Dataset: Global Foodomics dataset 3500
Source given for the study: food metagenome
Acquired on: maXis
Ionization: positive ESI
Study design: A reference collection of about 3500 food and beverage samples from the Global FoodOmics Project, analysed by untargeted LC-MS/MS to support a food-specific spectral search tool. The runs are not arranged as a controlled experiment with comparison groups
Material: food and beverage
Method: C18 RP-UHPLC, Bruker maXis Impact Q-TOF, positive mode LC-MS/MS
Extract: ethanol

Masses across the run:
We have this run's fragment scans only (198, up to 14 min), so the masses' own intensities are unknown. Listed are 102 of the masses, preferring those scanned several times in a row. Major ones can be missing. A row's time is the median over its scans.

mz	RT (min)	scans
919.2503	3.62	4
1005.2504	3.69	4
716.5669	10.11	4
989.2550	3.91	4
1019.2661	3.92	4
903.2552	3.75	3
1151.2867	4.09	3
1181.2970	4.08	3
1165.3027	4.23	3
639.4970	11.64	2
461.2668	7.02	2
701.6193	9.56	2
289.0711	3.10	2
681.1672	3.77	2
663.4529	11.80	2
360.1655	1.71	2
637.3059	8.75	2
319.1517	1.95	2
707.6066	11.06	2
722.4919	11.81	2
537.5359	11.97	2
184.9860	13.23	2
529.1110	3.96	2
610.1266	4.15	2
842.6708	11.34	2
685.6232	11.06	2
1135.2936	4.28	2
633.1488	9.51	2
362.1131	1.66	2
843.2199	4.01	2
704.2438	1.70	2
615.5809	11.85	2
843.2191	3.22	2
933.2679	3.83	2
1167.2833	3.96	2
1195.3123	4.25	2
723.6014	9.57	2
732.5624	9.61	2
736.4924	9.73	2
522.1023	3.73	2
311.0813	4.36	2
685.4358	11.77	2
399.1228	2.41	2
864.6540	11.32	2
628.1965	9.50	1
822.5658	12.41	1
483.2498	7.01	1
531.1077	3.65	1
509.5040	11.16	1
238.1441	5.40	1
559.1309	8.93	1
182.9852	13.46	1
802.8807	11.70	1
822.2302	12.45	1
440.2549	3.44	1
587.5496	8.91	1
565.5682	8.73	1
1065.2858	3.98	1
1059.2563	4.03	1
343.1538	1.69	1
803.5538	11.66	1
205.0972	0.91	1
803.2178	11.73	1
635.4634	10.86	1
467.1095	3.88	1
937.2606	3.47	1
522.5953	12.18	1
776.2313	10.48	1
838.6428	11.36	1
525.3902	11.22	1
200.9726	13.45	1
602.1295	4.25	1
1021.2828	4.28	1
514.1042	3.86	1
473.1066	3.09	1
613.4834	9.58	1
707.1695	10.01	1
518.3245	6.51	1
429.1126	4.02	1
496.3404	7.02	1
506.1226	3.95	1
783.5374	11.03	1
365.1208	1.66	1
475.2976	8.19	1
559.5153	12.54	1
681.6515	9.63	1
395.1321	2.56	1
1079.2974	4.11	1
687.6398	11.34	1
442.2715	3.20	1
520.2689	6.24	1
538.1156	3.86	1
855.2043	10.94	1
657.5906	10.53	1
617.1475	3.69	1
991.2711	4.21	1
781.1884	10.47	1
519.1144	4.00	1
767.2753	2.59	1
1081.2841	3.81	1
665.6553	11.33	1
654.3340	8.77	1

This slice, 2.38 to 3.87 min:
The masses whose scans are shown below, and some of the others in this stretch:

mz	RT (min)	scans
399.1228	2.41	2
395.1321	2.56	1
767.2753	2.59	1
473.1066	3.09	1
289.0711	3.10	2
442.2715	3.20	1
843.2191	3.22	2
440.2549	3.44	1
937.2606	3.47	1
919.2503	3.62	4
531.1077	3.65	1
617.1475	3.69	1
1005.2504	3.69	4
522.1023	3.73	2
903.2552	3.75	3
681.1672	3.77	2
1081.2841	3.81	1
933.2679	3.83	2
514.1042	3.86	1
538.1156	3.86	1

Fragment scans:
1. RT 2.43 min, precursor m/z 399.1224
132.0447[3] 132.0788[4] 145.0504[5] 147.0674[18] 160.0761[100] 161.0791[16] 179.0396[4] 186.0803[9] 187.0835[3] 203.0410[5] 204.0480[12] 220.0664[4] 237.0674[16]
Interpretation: Ion C17H23N2O7S+, likely [M+H]+ of C17H22N2O7S; structure open.
Fragment ions:
  237.0674 C14H9N2O2+
  204.0480 C11H10NOS+
  160.0761 C10H10NO+
  147.0674 C9H9NO+•
  145.0504 C6H9O4+
Chance of each structure for C17H22N2O7S [M+H]+:
  COc1cccc2[nH]cc(CC(=NO)SC3OC(CO)C(O)C(O)C3O)c12 0.49
  none of these 0.51

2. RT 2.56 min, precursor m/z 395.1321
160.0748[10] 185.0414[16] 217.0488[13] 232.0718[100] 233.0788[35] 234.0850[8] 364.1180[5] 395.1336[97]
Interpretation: C17H24O9, seen as [M+Na]+. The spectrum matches Syringin, COc1cc(C=CCO)cc(OC)c1OC1OC(CO)C(O)C(O)C1O (MSI level 2). Regioisomers cannot be ruled out by MS2.
Fragment ions:
  395.1336 C17H24NaO9+ precursor
  233.0788 C11H14NaO4+
  232.0718 C11H13NaO4+•
  217.0488 C10H10NaO4+

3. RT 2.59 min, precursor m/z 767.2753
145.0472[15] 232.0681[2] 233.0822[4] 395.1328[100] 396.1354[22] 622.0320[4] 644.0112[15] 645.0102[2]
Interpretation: Appears at about the same time as scan 2, and together they fit one molecule, C17H24O9, as [M+Na]+ there and [2M+Na]+ here. Likely Syringin, COc1cc(C=CCO)cc(OC)c1OC1OC(CO)C(O)C(O)C1O or a close isomer (C17H24O9, [2M+Na]+). Another ion of the same compound would help confirm this.
Fragment ions:
  233.0822 C13H13O4+
  145.0472 C4H10NaO4+

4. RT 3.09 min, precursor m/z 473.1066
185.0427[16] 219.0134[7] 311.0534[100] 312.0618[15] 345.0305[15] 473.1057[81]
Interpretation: Ion C21H22NaO11+, likely [M+Na]+ of C21H22O11; structure open.
Fragment ions:
  473.1057 C21H22NaO11+ precursor
  312.0618 C15H13NaO6+•
  311.0534 C15H12NaO6+
  219.0134 C7H7O8+
  185.0427 C6H10NaO5+

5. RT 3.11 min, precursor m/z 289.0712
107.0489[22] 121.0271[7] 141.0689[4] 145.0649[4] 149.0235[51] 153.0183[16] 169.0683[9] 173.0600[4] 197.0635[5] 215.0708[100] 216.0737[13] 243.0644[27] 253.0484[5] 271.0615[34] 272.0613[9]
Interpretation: [M+H]+ of C15H12O6. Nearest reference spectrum Dihydrokaempferol, O=C1c2c(O)cc(O)cc2OC(c2ccc(O)cc2)C1O; the fit is partial, so an isomer is as likely. The isomer Maesopsin (O=C1c2c(O)cc(O)cc2OC1(O)Cc1ccc(O)cc1) fits about as well.
Fragment ions:
  271.0615 C15H11O5+ (loss of H2O)
  215.0708 C13H11O3+ (loss of C2H2O3)
  153.0183 C7H5O4+
  149.0235 C8H5O3+
  107.0489 C7H7O+

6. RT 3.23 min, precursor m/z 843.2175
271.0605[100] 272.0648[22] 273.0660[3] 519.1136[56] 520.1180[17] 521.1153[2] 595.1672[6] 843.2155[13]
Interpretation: Ion C36H43O23+, likely [M+H]+ of C36H42O23; structure open.
Fragment ions:
  843.2155 C36H43O23+ precursor
  595.1672 C27H31O15+
  519.1136 C24H23O13+
  271.0605 C15H11O5+

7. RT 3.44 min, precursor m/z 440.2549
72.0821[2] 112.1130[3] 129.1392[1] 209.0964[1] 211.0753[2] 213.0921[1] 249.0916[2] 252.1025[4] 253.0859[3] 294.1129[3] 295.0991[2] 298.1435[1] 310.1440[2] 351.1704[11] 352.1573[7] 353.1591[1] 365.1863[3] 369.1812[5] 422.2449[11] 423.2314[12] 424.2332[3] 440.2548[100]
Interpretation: Ion C25H34N3O4+, likely [M+H]+ of C25H33N3O4; structure open.
Fragment ions:
  440.2548 C25H34N3O4+ precursor
  423.2314 C25H31N2O4+ (loss of NH3)
  422.2449 C25H32N3O3+ (loss of H2O)
  369.1812 C21H25N2O4+ (loss of C4H9N)
  365.1863 C22H25N2O3+ (loss of C3H9NO)
  352.1573 C21H22NO4+ (loss of C4H12N2)
  351.1704 C21H23N2O3+ (loss of C4H11NO)
  310.1440 C19H20NO3+
  298.1435 C18H20NO3+
  295.0991 C18H15O4+
  294.1129 C18H16NO3+
  253.0859 C16H13O3+
  252.1025 C16H14NO2+
  249.0916 C17H13O2+
  213.0921 C14H13O2+
  211.0753 C14H11O2+
  209.0964 C15H13O+
  129.1392 C7H17N2+
  112.1130 C7H14N+
Chance of each structure for C25H33N3O4 [M+H]+:
  O=C1CCC2(C=CC(=O)NCCCCNCCCNC(=O)C=Cc3ccc(O)c2c3)CC1 0.12
  O=C1CCC23C=CC(=O)NCCCCNCCCNC(=O)CCc4ccc(c2c4)OC3C1 (in silico) 0.11
  O=C1C=Cc2ccc3c(c2)C2(C=CC(=O)NCCCNCCCCN1)CCC(O)CC2O3 (in silico) 0.03
  none of these 0.74

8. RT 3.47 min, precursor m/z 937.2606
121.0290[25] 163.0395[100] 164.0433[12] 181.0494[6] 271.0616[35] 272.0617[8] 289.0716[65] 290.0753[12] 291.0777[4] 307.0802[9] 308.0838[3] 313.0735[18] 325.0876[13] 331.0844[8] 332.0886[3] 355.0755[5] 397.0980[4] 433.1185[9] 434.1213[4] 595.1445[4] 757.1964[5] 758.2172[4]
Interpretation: Tentatively O=C(C=Cc1ccc(O)c(O)c1)OCC1OC(OC2C(OC3=Cc4c(cc(O)cc4OC4OC(CO)C(O)C(O)C4O)OC3c3ccc(O)c(O)c3)OC(CO)C(O)C2O)C(O)C(O)C1O or a related isomer (C42H48O24, [M+H]+).
Fragment ions:
  757.1964 C36H37O18+
  595.1445 C30H27O13+
  433.1185 C14H25O15+
  325.0876 C22H13O3+
  313.0735 C17H13O6+
  289.0716 C15H13O6+
  271.0616 C15H11O5+
  181.0494 C9H9O4+
  163.0395 C9H7O3+
  121.0290 C7H5O2+

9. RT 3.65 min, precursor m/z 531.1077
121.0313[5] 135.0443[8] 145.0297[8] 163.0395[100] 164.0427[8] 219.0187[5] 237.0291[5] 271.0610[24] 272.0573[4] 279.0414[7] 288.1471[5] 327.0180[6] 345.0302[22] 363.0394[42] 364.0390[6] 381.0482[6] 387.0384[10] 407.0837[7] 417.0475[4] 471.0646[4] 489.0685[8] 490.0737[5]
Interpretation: Formula candidates: C18H24N2NaO15+, score 0.28.

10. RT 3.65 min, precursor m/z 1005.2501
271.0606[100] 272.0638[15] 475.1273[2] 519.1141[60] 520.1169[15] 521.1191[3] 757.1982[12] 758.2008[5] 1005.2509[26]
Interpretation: Ion formula probably C45H49O26+.
Fragment ions:
  1005.2509 C45H49O26+ precursor
  757.1982 C36H37O18+
  519.1141 C24H23O13+
  271.0606 C15H11O5+

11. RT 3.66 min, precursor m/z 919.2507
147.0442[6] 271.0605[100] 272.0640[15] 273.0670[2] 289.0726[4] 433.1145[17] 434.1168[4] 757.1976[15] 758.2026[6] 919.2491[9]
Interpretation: Ion C42H47O23+, likely [M]+ of C42H47O23; structure open.
Fragment ions:
  919.2491 C42H47O23+ precursor
  757.1976 C36H37O18+
  433.1145 C21H21O10+
  271.0605 C15H11O5+
  147.0442 C9H7O2+
Chance of each structure for C42H46O23 [M+H]+:
  O=C(C=Cc1ccc(O)c(O)c1)OCC1OC(Oc2cc3c(OC4OC(CO)C(O)C(O)C4O)cc(=O)cc-3oc2-c2ccc(O)cc2)C(OC2OC(CO)C(O)C(O)C2O)C(O)C1O 0.06
  O=C(C=Cc1ccc(O)c(O)c1)OCC1OC(OC2C(Oc3cc4c(OC5OC(CO)C(O)C(O)C5O)cc(=O)cc-4oc3-c3ccc(O)cc3)OC(CO)C(O)C2O)C(O)C(O)C1O 0.04
  none of these 0.90

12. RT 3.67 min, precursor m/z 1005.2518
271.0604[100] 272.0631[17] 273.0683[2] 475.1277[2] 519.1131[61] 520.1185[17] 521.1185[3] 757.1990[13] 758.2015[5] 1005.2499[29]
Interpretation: Ion formula probably C45H49O26+.
Fragment ions:
  1005.2499 C45H49O26+ precursor
  757.1990 C36H37O18+
  519.1131 C24H23O13+
  271.0604 C15H11O5+

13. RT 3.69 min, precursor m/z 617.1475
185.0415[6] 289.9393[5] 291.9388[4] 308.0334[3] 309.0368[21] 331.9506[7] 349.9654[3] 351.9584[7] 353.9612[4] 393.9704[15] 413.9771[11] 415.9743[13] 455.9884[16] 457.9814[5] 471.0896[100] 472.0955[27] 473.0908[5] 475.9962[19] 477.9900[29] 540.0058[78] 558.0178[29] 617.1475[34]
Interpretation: Ion C27H30NaO15+, likely [M+Na]+ of C27H30O15; structure open. Much of the strong signal is not assigned to this ion.

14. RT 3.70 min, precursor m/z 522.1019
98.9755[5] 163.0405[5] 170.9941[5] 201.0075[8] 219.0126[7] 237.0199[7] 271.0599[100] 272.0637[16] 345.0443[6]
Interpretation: Formula candidates: C27H21FNO7S+, score 0.13.

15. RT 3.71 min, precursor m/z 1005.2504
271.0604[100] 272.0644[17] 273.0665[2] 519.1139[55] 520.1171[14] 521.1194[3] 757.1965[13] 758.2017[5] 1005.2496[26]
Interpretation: Ion formula probably C45H49O26+.
Fragment ions:
  1005.2496 C45H49O26+ precursor
  757.1965 C36H37O18+
  519.1139 C24H23O13+
  271.0604 C15H11O5+

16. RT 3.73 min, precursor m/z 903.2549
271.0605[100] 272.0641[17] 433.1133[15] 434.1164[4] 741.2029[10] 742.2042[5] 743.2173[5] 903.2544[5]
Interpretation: Ion C42H47O22+, likely [M]+ of C42H47O22; structure open. Class: Flavonoids.
Fragment ions:
  903.2544 C42H47O22+ precursor
  743.2173 C36H39O17+
  741.2029 C36H37O17+
  433.1133 C21H21O10+
  271.0605 C15H11O5+
Chance of each structure:
  O=C(C=Cc1ccc(O)cc1)OCC1OC(Oc2cc3c(OC4OC(CO)C(O)C(O)C4O)cc(=O)cc-3oc2-c2ccc(O)cc2)C(OC2OC(CO)C(O)C(O)C2O)C(O)C1O as [M+H]+ 0.05
  O=C(C=Cc1ccc(O)cc1)OCC1OC(OC2C(Oc3cc4c(OC5OC(CO)C(O)C(O)C5O)cc(O)cc4[o+]c3-c3ccc(O)cc3)OC(CO)C(O)C2O)C(O)C(O)C1O as [M]+ 0.05
  none of these 0.90

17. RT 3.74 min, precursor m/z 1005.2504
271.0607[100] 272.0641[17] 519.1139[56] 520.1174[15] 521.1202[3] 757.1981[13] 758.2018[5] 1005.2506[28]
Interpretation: Ion formula probably C45H49O26+.
Fragment ions:
  1005.2506 C45H49O26+ precursor
  757.1981 C36H37O18+
  519.1139 C24H23O13+
  271.0607 C15H11O5+

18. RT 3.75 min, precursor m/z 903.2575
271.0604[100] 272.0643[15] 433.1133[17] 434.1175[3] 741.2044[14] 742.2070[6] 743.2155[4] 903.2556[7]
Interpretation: Ion C42H47O22+, likely [M]+ of C42H47O22; structure open. Class: Flavonoids.
Fragment ions:
  903.2556 C42H47O22+ precursor
  741.2044 C36H37O17+
  433.1133 C21H21O10+
  271.0604 C15H11O5+
Chance of each structure:
  O=C(C=Cc1ccc(O)cc1)OCC1OC(Oc2cc3c(OC4OC(CO)C(O)C(O)C4O)cc(=O)cc-3oc2-c2ccc(O)cc2)C(OC2OC(CO)C(O)C(O)C2O)C(O)C1O as [M+H]+ 0.05
  O=C(C=Cc1ccc(O)cc1)OCC1OC(OC2C(Oc3cc4c(OC5OC(CO)C(O)C(O)C5O)cc(O)cc4[o+]c3-c3ccc(O)cc3)OC(CO)C(O)C2O)C(O)C(O)C1O as [M]+ 0.05
  none of these 0.90

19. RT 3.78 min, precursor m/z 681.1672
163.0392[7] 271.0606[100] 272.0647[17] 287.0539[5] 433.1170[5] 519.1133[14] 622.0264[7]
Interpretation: Tentatively Pelargonidin 3-(6''-malonylglucoside)-5-glucoside, O=C(O)CC(=O)OCC1OC(Oc2cc3c(OC4OC(CO)C(O)C(O)C4O)cc(O)cc3[o+]c2-c2ccc(O)cc2)C(O)C(O)C1O or a related isomer (C30H33O18, [M]+).
Fragment ions:
  519.1133 C24H23O13+
  271.0606 C15H11O5+
  163.0392 C9H7O3+

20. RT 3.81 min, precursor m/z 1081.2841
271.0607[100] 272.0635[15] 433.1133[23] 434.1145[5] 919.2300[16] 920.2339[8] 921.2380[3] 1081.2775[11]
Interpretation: The ion is C51H53O26+.
Fragment ions:
  1081.2775 C51H53O26+ precursor
  919.2300 C45H43O21+
  433.1133 C21H21O10+
  271.0607 C15H11O5+

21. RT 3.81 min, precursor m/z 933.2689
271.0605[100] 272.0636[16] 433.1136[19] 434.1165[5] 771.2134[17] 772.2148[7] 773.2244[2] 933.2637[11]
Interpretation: Ion C43H49O23+, likely [M]+ of C43H49O23; structure open.
Fragment ions:
  933.2637 C43H49O23+ precursor
  771.2134 C37H39O18+
  433.1136 C21H21O10+
  271.0605 C15H11O5+
Chance of each structure:
  COc1cc(C=CC(O)=[O+]CC2OC(OC3=Cc4c(cc(O)cc4OC4OC(CO)C(O)C(O)C4O)OC3=C3C=CC(=O)C=C3)C(OC3OC(CO)C(O)C(O)C3O)C(O)C2O)ccc1O as [M]+ 0.07
  COc1cc(C=CC(=O)OCC2OC(OC3C(Oc4cc5c(OC6OC(CO)C(O)C(O)C6O)cc(=O)cc-5oc4-c4ccc(O)cc4)OC(CO)C(O)C3O)C(O)C(O)C2O)ccc1O as [M+H]+ 0.04
  none of these 0.89

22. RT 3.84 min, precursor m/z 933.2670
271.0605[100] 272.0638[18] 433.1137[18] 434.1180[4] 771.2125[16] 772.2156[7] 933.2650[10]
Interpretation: Ion C43H49O23+, likely [M]+ of C43H49O23; structure open.
Fragment ions:
  933.2650 C43H49O23+ precursor
  771.2125 C37H39O18+
  433.1137 C21H21O10+
  271.0605 C15H11O5+
Chance of each structure:
  COc1cc(C=CC(O)=[O+]CC2OC(OC3=Cc4c(cc(O)cc4OC4OC(CO)C(O)C(O)C4O)OC3=C3C=CC(=O)C=C3)C(OC3OC(CO)C(O)C(O)C3O)C(O)C2O)ccc1O as [M]+ 0.07
  COc1cc(C=CC(=O)OCC2OC(OC3C(Oc4cc5c(OC6OC(CO)C(O)C(O)C6O)cc(=O)cc-5oc4-c4ccc(O)cc4)OC(CO)C(O)C3O)C(O)C(O)C2O)ccc1O as [M+H]+ 0.04
  none of these 0.89

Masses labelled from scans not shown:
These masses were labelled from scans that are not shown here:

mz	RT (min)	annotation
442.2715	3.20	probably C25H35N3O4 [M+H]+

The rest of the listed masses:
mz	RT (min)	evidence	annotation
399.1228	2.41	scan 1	probably C17H22N2O7S [M+H]+
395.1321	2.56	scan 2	putatively Syringin or an isomer, C17H24O9 [M+Na]+
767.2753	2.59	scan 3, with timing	probably [2M+Na]+ of the molecule that gives 395.1321 (putatively Syringin or an isomer)
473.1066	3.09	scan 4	probably C21H22O11 [M+Na]+
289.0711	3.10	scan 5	tentatively Dihydrokaempferol or an isomer, C15H12O6 [M+H]+
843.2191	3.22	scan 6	probably C36H42O23 [M+H]+
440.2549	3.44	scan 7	probably C25H33N3O4 [M+H]+
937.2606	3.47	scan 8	tentatively O=C(C=Cc1ccc(O)c(O)c1)OCC1OC(OC2C(OC3=Cc4c(cc(O)cc4OC4OC(CO)C(O)C(O)C4O)OC3c3ccc(O)c(O)c3)OC(CO)C(O)C2O)C(O)C(O)C1O or an isomer, C42H48O24 [M+H]+
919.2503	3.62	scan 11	probably C42H47O23 [M]+
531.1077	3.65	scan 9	not assigned
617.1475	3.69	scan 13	probably C27H30O15 [M+Na]+ (the spectrum may be mixed)
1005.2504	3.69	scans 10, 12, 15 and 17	tentatively C45H49O26+
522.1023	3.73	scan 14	not assigned
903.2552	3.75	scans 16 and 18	probably C42H47O22 [M]+
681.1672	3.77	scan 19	tentatively Pelargonidin 3-(6''-malonylglucoside)-5-glucoside or an isomer, C30H33O18 [M]+
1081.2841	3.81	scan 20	C51H53O26+
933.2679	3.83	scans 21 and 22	probably C43H49O23 [M]+
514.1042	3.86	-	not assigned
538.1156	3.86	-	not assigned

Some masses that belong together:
- At 2.56 min, 2 masses probably come from one molecule, putatively Syringin or an isomer (C17H24O9): 395.1321 [M+Na]+ and 767.2753 [2M+Na]+.